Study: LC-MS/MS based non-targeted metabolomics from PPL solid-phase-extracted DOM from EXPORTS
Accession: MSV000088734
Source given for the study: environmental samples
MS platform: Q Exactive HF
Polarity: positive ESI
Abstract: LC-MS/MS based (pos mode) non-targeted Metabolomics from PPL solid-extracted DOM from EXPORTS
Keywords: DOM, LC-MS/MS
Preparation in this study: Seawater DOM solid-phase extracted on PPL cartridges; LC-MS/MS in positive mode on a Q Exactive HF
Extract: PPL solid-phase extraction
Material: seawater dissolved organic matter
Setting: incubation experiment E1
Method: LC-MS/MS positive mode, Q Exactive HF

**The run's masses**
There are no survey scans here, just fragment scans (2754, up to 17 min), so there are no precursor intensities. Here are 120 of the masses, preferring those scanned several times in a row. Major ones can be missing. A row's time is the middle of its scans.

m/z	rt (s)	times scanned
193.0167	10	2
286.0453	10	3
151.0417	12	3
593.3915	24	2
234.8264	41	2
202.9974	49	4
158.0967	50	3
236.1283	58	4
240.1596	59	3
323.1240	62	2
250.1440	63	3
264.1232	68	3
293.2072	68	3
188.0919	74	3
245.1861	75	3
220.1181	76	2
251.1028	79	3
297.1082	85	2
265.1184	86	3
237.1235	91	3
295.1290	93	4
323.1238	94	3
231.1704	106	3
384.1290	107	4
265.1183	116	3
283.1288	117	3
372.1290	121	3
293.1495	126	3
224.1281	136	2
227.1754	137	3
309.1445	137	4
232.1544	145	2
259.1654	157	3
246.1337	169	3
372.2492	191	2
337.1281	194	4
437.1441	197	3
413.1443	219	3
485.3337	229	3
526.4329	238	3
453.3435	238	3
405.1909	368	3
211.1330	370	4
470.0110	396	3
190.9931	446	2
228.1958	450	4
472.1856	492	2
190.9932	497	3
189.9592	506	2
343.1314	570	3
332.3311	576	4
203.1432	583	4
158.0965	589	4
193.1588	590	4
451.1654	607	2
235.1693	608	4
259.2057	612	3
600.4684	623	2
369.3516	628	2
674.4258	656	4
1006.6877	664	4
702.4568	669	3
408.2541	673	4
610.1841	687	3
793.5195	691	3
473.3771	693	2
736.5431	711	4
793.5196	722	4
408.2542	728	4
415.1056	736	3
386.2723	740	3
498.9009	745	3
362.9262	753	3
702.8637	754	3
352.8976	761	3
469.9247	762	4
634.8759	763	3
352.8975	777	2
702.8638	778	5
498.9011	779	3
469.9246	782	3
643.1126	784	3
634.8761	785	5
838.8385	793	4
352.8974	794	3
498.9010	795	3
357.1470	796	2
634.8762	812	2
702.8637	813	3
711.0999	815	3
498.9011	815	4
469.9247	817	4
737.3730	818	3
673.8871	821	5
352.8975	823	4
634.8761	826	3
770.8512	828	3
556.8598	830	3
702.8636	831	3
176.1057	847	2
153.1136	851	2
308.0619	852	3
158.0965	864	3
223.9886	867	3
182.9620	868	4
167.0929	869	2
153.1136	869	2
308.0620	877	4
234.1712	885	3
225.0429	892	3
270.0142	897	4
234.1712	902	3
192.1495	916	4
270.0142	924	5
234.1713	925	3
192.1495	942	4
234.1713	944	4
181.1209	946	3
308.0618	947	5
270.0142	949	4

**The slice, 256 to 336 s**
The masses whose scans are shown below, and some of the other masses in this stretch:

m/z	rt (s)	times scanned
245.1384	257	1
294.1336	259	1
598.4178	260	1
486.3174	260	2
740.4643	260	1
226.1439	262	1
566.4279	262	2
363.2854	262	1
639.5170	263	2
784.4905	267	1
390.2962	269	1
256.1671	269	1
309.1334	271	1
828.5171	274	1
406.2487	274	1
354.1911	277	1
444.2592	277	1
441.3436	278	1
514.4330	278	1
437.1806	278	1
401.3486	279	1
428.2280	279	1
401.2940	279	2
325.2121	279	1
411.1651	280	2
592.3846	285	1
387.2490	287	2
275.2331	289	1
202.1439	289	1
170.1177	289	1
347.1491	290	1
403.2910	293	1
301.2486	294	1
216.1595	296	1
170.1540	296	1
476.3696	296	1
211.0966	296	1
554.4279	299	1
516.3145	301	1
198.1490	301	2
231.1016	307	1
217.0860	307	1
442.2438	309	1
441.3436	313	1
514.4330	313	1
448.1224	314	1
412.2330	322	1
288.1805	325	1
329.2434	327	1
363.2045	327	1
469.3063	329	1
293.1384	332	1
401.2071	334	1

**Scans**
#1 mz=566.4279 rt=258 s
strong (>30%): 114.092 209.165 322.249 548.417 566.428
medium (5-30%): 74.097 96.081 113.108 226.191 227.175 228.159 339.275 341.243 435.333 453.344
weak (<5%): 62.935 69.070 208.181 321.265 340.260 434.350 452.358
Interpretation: Tentatively O=C1CCCCCNC(=O)CCCCCNC(=O)CCCCCNC(=O)CCCCCNC(=O)CCCCCN1 (C30H55N5O5, [M+H]+).
Ranked candidates for C30H55N5O5 [M+H]+:
O=C1CCCCCNC(=O)CCCCCNC(=O)CCCCCNC(=O)CCCCCNC(=O)CCCCCN1: 0.58
not listed: 0.42
Fragment ions:
m/z 69.070 C5H9+
m/z 74.097 C4H12N+
m/z 96.081 C6H10N+
m/z 113.108 C6H13N2+
m/z 114.092 C6H12NO+
m/z 208.181 C12H22N3+
m/z 209.165 C12H21N2O+
m/z 226.191 C12H24N3O+
m/z 227.175 C12H23N2O2+
m/z 228.159 C12H22NO3+
m/z 340.260 C18H34N3O3+
m/z 341.243 C16H31N5O3+•
m/z 435.333 C24H43N4O3+
m/z 453.344 C24H45N4O4+
m/z 548.417 C30H54N5O4+ (H2O lost)
m/z 566.428 C30H56N5O5+ (precursor)

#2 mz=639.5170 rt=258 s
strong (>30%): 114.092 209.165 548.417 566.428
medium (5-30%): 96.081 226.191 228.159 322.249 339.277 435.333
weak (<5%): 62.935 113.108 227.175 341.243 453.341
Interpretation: Small ions: 114.092 C6H12NO+, 96.081 C6H10N+.

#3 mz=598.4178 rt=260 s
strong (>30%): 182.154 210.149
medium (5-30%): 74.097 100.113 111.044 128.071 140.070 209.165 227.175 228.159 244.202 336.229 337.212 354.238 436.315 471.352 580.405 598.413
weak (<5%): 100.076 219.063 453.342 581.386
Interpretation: Ion C30H56N5O7+, likely [M+H]+ of C30H55N5O7; structure open.
Fragment ions:
m/z 74.097 C4H12N+
m/z 100.076 C5H10NO+
m/z 100.113 C6H14N+
m/z 111.044 C6H7O2+
m/z 128.071 C6H10NO2+
m/z 140.070 C7H10NO2+
m/z 182.154 C11H20NO+
m/z 209.165 C12H21N2O+
m/z 210.149 C12H20NO2+
m/z 227.175 C12H23N2O2+
m/z 228.159 C12H22NO3+
m/z 244.202 C12H26N3O2+
m/z 336.229 C18H30N3O3+
m/z 337.212 C16H27N5O3+•
m/z 436.315 C19H42N5O6+
m/z 598.413 C30H56N5O7+ (precursor)

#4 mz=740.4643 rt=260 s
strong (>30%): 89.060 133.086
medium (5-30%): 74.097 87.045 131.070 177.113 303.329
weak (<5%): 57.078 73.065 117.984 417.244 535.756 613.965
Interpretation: Likely HO-PEG16-OH, OCCOCCOCCOCCOCCOCCOCCOCCOCCOCCOCCOCCOCCOCCOCCOCCO (C32H66O17, [M+NH4]+). Class: Organooxygen compounds.
Ranked candidates for C32H66O17 [M+NH4]+:
HO-PEG16-OH, OCCOCCOCCOCCOCCOCCOCCOCCOCCOCCOCCOCCOCCOCCOCCOCCO: 0.82
not listed: 0.18
Fragment ions:
m/z 87.045 C4H7O2+
m/z 89.060 C4H9O2+ (piece *CCOCCO)
m/z 131.070 C6H11O3+
m/z 133.086 C6H13O3+ (piece *CCOCCOCCO)
m/z 177.113 C8H17O4+ (piece *CCOCCOCCOCCO)

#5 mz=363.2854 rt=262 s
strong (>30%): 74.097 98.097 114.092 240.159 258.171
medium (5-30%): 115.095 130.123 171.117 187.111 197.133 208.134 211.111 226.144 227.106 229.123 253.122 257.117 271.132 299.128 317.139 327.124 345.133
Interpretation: Candidate ion formulas, none certain: C18H39N2O5+, score 0.22. Small ions: 130.123 C7H16NO+, 114.092 C6H12NO+, 98.097 C6H12N+, 74.097 C4H12N+.

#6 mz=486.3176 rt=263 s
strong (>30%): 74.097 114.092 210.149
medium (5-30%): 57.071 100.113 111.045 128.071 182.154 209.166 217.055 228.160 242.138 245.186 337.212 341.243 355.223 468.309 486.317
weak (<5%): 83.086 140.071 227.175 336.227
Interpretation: Tentatively O=C(O)CCCCCNC(=O)CCCCCNC(=O)CCCCCNC(=O)CCCCC(=O)O (C24H43N3O7, [M+H]+). Class: Carboxylic acids and derivatives.
Ranked candidates for C24H43N3O7 [M+H]+:
O=C(O)CCCCCNC(=O)CCCCCNC(=O)CCCCCNC(=O)CCCCC(=O)O: 0.51
O=C(O)CCCCCNC(=O)CCCCC(=O)NCCCCCCNC(=O)CCCCC(=O)O (in silico): 0.03
not listed: 0.46
Fragment ions:
m/z 57.071 C4H9+
m/z 74.097 C4H12N+
m/z 100.113 C6H14N+
m/z 111.045 C6H7O2+
m/z 114.092 C6H12NO+
m/z 128.071 C6H10NO2+
m/z 140.071 C7H10NO2+
m/z 182.154 C11H20NO+
m/z 209.166 C12H21N2O+
m/z 210.149 C12H20NO2+
m/z 227.175 C12H23N2O2+
m/z 228.160 C12H22NO3+
m/z 245.186 C12H25N2O3+
m/z 355.223 C18H31N2O5+
m/z 468.309 C24H42N3O6+ (H2O lost)
m/z 486.317 C24H44N3O7+ (precursor)

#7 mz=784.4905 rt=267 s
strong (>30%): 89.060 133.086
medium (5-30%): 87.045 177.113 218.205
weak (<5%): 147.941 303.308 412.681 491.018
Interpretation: Likely HO-PEG17-OH, OCCOCCOCCOCCOCCOCCOCCOCCOCCOCCOCCOCCOCCOCCOCCOCCOCCO (C34H70O18, [M+NH4]+). Class: Organooxygen compounds.
Ranked candidates for C34H70O18 [M+NH4]+:
HO-PEG17-OH, OCCOCCOCCOCCOCCOCCOCCOCCOCCOCCOCCOCCOCCOCCOCCOCCOCCO: 0.86
not listed: 0.14
Fragment ions:
m/z 87.045 C4H7O2+
m/z 89.060 C4H9O2+ (piece *CCOCCO)
m/z 133.086 C6H13O3+ (piece *CCOCCOCCO)
m/z 177.113 C8H17O4+ (piece *CCOCCOCCOCCO)

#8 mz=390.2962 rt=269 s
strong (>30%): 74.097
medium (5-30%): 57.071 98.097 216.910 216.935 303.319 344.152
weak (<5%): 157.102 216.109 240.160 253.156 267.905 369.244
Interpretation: Ion formula probably C19H40N3O5+. This ion alone may not settle the call.
Fragment ions:
m/z 57.071 C4H9+
m/z 74.097 C4H12N+
m/z 98.097 C6H12N+

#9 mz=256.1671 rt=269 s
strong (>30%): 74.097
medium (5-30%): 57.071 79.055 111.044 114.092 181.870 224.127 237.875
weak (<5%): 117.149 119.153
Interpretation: Ion formula probably C17H22NO+.
Fragment ions:
m/z 57.071 C4H9+
m/z 74.097 C4H12N+
m/z 79.055 C6H7+
m/z 114.092 C6H12NO+

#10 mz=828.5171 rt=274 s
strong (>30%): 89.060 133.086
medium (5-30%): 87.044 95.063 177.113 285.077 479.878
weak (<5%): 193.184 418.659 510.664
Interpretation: Tentatively OCCOCCOCCOCCOCCOCCOCCOCCOCCOCCOCCOCCOCCOCCOCCOCCOCCOCCO (C36H74O19, [M+NH4]+). Class: Organooxygen compounds.
Ranked candidates for C36H74O19 [M+NH4]+:
OCCOCCOCCOCCOCCOCCOCCOCCOCCOCCOCCOCCOCCOCCOCCOCCOCCOCCO: 0.68
not listed: 0.32
Fragment ions:
m/z 87.044 C4H7O2+
m/z 89.060 C4H9O2+
m/z 133.086 C6H13O3+
m/z 177.113 C8H17O4+
m/z 285.077 C16H13O5+

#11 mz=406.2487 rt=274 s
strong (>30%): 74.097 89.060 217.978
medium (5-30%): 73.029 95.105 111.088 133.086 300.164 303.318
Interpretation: Small ions: 133.086 C6H13O3+, 89.060 C4H9O2+, 73.029 C3H5O2+.

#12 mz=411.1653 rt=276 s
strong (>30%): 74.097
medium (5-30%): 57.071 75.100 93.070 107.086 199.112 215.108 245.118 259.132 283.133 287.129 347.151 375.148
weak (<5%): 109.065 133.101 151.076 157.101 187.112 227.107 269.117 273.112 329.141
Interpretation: Ion C20H27O9+, likely [M+H]+ of C20H26O9; structure open. Much of the strong signal is not assigned to this ion.

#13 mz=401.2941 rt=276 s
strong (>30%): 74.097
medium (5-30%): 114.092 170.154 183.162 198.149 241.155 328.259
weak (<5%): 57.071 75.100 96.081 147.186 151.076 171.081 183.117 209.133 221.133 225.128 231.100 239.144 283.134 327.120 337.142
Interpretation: Ion formula probably C18H42NO8+. What was isolated is the M+1 isotope of that ion.

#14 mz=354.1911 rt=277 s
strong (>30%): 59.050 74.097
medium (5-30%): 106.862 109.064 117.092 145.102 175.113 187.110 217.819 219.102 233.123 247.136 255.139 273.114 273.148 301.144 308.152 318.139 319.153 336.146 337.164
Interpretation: The ion is C18H28NO6+.
Fragment ions:
m/z 59.050 C3H7O+
m/z 109.064 C7H9O+
m/z 117.092 C6H13O2+
m/z 145.102 C11H13+
m/z 175.113 C12H15O+
m/z 219.102 C13H15O3+
m/z 255.139 C17H19O2+
m/z 273.114 C16H17O4+
m/z 301.144 C18H21O4+ (2 H2O + NH3 lost)

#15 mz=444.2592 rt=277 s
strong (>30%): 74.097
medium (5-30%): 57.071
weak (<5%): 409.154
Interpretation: Candidate ion formulas, none certain: C22H38NO8+, score 0.26. Small ions: 74.097 C4H12N+.

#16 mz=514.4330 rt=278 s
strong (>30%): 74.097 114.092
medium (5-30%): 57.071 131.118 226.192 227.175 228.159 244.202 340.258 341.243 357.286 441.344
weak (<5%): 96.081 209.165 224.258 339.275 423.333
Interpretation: Candidate ion formulas, none certain: C27H56N5O4+, score 0.50. The first would be C27H55N5O4 as [M+H]+. Assuming C27H56N5O4+: fragments: 441.344 C23H45N4O4+, 244.202 C12H26N3O2+, 227.175 C12H23N2O2+, 226.192 C12H24N3O+, 209.165 C12H21N2O+, 131.118 C6H15N2O+, 114.092 C6H12NO+, 74.097 C4H12N+, 57.071 C4H9+.

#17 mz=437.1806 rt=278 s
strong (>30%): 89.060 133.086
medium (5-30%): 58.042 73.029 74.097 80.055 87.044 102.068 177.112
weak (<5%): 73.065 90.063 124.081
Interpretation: Ion C22H29O9+, likely [M+H]+ of C22H28O9; structure open.
Fragment ions:
m/z 73.029 C3H5O2+
m/z 87.044 C4H7O2+
m/z 89.060 C4H9O2+
m/z 133.086 C6H13O3+
m/z 177.112 C8H17O4+

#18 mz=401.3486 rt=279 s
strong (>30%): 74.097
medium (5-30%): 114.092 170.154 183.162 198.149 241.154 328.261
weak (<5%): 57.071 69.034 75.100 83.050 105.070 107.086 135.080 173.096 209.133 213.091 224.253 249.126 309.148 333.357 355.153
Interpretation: Candidate ion formulas, none certain: C21H45N4O3+, score 0.14. Small ions: 170.154 C10H20NO+, 114.092 C6H12NO+, 74.097 C4H12N+.

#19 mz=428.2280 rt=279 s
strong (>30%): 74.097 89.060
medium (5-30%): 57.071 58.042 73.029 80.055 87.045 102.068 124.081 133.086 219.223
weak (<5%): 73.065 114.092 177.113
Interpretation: Candidate ion formulas, none certain: C21H34NO8+, score 0.76. Assuming C21H34NO8+: assigned ions: 177.113 C8H17O4+, 133.086 C6H13O3+, 89.060 C4H9O2+, 87.045 C4H7O2+, 73.029 C3H5O2+, 57.071 C4H9+.

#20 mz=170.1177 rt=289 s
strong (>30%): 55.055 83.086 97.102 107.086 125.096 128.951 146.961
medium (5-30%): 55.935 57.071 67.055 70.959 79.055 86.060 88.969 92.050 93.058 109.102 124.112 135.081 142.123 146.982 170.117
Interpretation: The ion is C9H16NO2+. May be an in-source fragment.
Fragment ions:
m/z 55.055 C4H7+
m/z 57.071 C4H9+
m/z 67.055 C5H7+
m/z 79.055 C6H7+ (C3H9NO2 lost)
m/z 83.086 C6H11+ (C3H5NO2 lost)
m/z 86.060 C4H8NO+ (C5H8O lost)
m/z 92.050 C6H6N+
m/z 93.058 C6H7N+•
m/z 97.102 C7H13+ (C2H3NO2 lost)
m/z 107.086 C8H11+ (CH5NO2 lost)
m/z 109.102 C8H13+ (CH3NO2 lost)
m/z 124.112 C8H14N+ (CH2O2 lost)
m/z 125.096 C8H13O+ (CH3NO lost)
m/z 135.081 C9H11O+ (H2O + NH3 lost)
m/z 142.123 C8H16NO+ (CO lost)
m/z 170.117 C9H16NO2+ (precursor)

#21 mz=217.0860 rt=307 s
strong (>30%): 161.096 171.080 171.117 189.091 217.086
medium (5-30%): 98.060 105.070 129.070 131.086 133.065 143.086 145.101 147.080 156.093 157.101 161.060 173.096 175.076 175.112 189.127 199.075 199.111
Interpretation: The ion is C13H13O3+.
Fragment ions:
m/z 105.070 C8H9+
m/z 129.070 C10H9+ (C3H4O3 lost)
m/z 131.086 C10H11+ (C3H2O3 lost)
m/z 133.065 C9H9O+ (C4H4O2 lost)
m/z 143.086 C11H11+ (C2H2O3 lost)
m/z 145.101 C11H13+ (C2O3 lost)
m/z 147.080 C10H11O+ (C3H2O2 lost)
m/z 161.060 C10H9O2+ (C3H4O lost)
m/z 161.096 C11H13O+ (C2O2 lost)
m/z 171.080 C12H11O+ (CH2O2 lost)
m/z 173.096 C12H13O+ (CO2 lost)
m/z 175.076 C11H11O2+ (C2H2O lost)
m/z 189.091 C12H13O2+ (CO lost)
m/z 199.075 C13H11O2+ (H2O lost)
m/z 217.086 C13H13O3+ (precursor)

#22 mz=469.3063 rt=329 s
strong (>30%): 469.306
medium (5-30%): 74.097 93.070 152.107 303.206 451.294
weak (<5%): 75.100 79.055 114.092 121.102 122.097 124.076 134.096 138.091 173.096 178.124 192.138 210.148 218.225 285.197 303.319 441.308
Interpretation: The ion is C28H41N2O4+.
Fragment ions:
m/z 74.097 C4H12N+
m/z 79.055 C6H7+
m/z 93.070 C7H9+
m/z 114.092 C6H12NO+
m/z 121.102 C9H13+
m/z 122.097 C8H12N+
m/z 124.076 C7H10NO+
m/z 134.096 C9H12N+
m/z 138.091 C8H12NO+
m/z 152.107 C9H14NO+
m/z 173.096 C12H13O+
m/z 178.124 C11H16NO+
m/z 192.138 C12H18NO+
m/z 285.197 C18H25N2O+
m/z 469.306 C28H41N2O4+ (precursor)

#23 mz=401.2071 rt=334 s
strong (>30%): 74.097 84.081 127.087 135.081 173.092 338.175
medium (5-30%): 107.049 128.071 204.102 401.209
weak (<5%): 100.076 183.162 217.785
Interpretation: Ion C22H29N2O5+, likely [M+H]+ of C22H28N2O5; structure open.
Ranked candidates for C22H28N2O5 [M+H]+:
CC(C)(c1ccc(O)cc1)c1ccc(OC(=O)NCCCCC(N)C(=O)O)cc1 (in silico): 0.21
not listed: 0.79
Fragment ions:
m/z 74.097 C4H12N+
m/z 84.081 C5H10N+
m/z 100.076 C5H10NO+
m/z 107.049 C7H7O+
m/z 127.087 C6H11N2O+
m/z 128.071 C6H10NO2+
m/z 135.081 C9H11O+
m/z 173.092 C7H13N2O3+
m/z 204.102 C12H14NO2+
m/z 338.175 C21H24NO3+ (CH5NO2 lost)
m/z 401.209 C22H29N2O5+ (precursor)

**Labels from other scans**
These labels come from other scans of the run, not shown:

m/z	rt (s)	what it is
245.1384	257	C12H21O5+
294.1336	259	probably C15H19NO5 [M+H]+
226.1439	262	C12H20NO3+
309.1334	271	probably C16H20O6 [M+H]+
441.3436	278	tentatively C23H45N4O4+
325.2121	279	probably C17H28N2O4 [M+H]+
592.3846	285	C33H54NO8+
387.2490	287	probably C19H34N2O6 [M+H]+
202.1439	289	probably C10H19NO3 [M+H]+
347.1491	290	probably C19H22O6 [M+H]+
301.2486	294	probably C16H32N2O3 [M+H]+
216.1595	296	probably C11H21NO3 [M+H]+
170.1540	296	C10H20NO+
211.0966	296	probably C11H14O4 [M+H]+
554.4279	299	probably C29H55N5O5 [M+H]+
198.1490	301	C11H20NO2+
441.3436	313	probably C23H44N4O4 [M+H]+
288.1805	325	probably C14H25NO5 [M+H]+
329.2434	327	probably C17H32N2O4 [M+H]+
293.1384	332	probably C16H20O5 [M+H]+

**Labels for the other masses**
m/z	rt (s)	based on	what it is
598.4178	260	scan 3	probably C30H55N5O7 [M+H]+
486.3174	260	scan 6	tentatively O=C(O)CCCCCNC(=O)CCCCCNC(=O)CCCCCNC(=O)CCCCC(=O)O, C24H43N3O7 [M+H]+, usually a lab contaminant
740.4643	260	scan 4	likely HO-PEG16-OH, C32H66O17 [M+NH4]+, usually a lab contaminant
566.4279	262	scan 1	tentatively O=C1CCCCCNC(=O)CCCCCNC(=O)CCCCCNC(=O)CCCCCNC(=O)CCCCCN1, C30H55N5O5 [M+H]+, usually a lab contaminant
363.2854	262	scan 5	unassigned
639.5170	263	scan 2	unassigned
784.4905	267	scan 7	likely HO-PEG17-OH, C34H70O18 [M+NH4]+, usually a lab contaminant
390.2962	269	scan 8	tentatively C19H40N3O5+
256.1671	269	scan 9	tentatively C17H22NO+
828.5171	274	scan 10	tentatively OCCOCCOCCOCCOCCOCCOCCOCCOCCOCCOCCOCCOCCOCCOCCOCCOCCOCCO, C36H74O19 [M+NH4]+, usually a lab contaminant
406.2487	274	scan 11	unassigned
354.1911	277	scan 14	C18H28NO6+
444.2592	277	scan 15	unassigned
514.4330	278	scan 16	unassigned
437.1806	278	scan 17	probably C22H28O9 [M+H]+
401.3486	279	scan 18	unassigned
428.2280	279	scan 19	unassigned
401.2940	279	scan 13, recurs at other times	perhaps an isotope peak of C18H42NO8+ (perhaps background, or a peak's tail)
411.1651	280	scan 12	probably C20H26O9 [M+H]+ (the spectrum may be mixed)
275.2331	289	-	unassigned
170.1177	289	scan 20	C9H16NO2+
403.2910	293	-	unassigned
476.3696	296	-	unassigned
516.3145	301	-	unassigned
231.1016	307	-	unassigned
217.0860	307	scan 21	C13H13O3+
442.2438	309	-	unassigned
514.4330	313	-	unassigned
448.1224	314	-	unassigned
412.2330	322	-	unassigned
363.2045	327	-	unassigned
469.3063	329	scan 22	C28H41N2O4+
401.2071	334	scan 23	probably C22H28N2O5 [M+H]+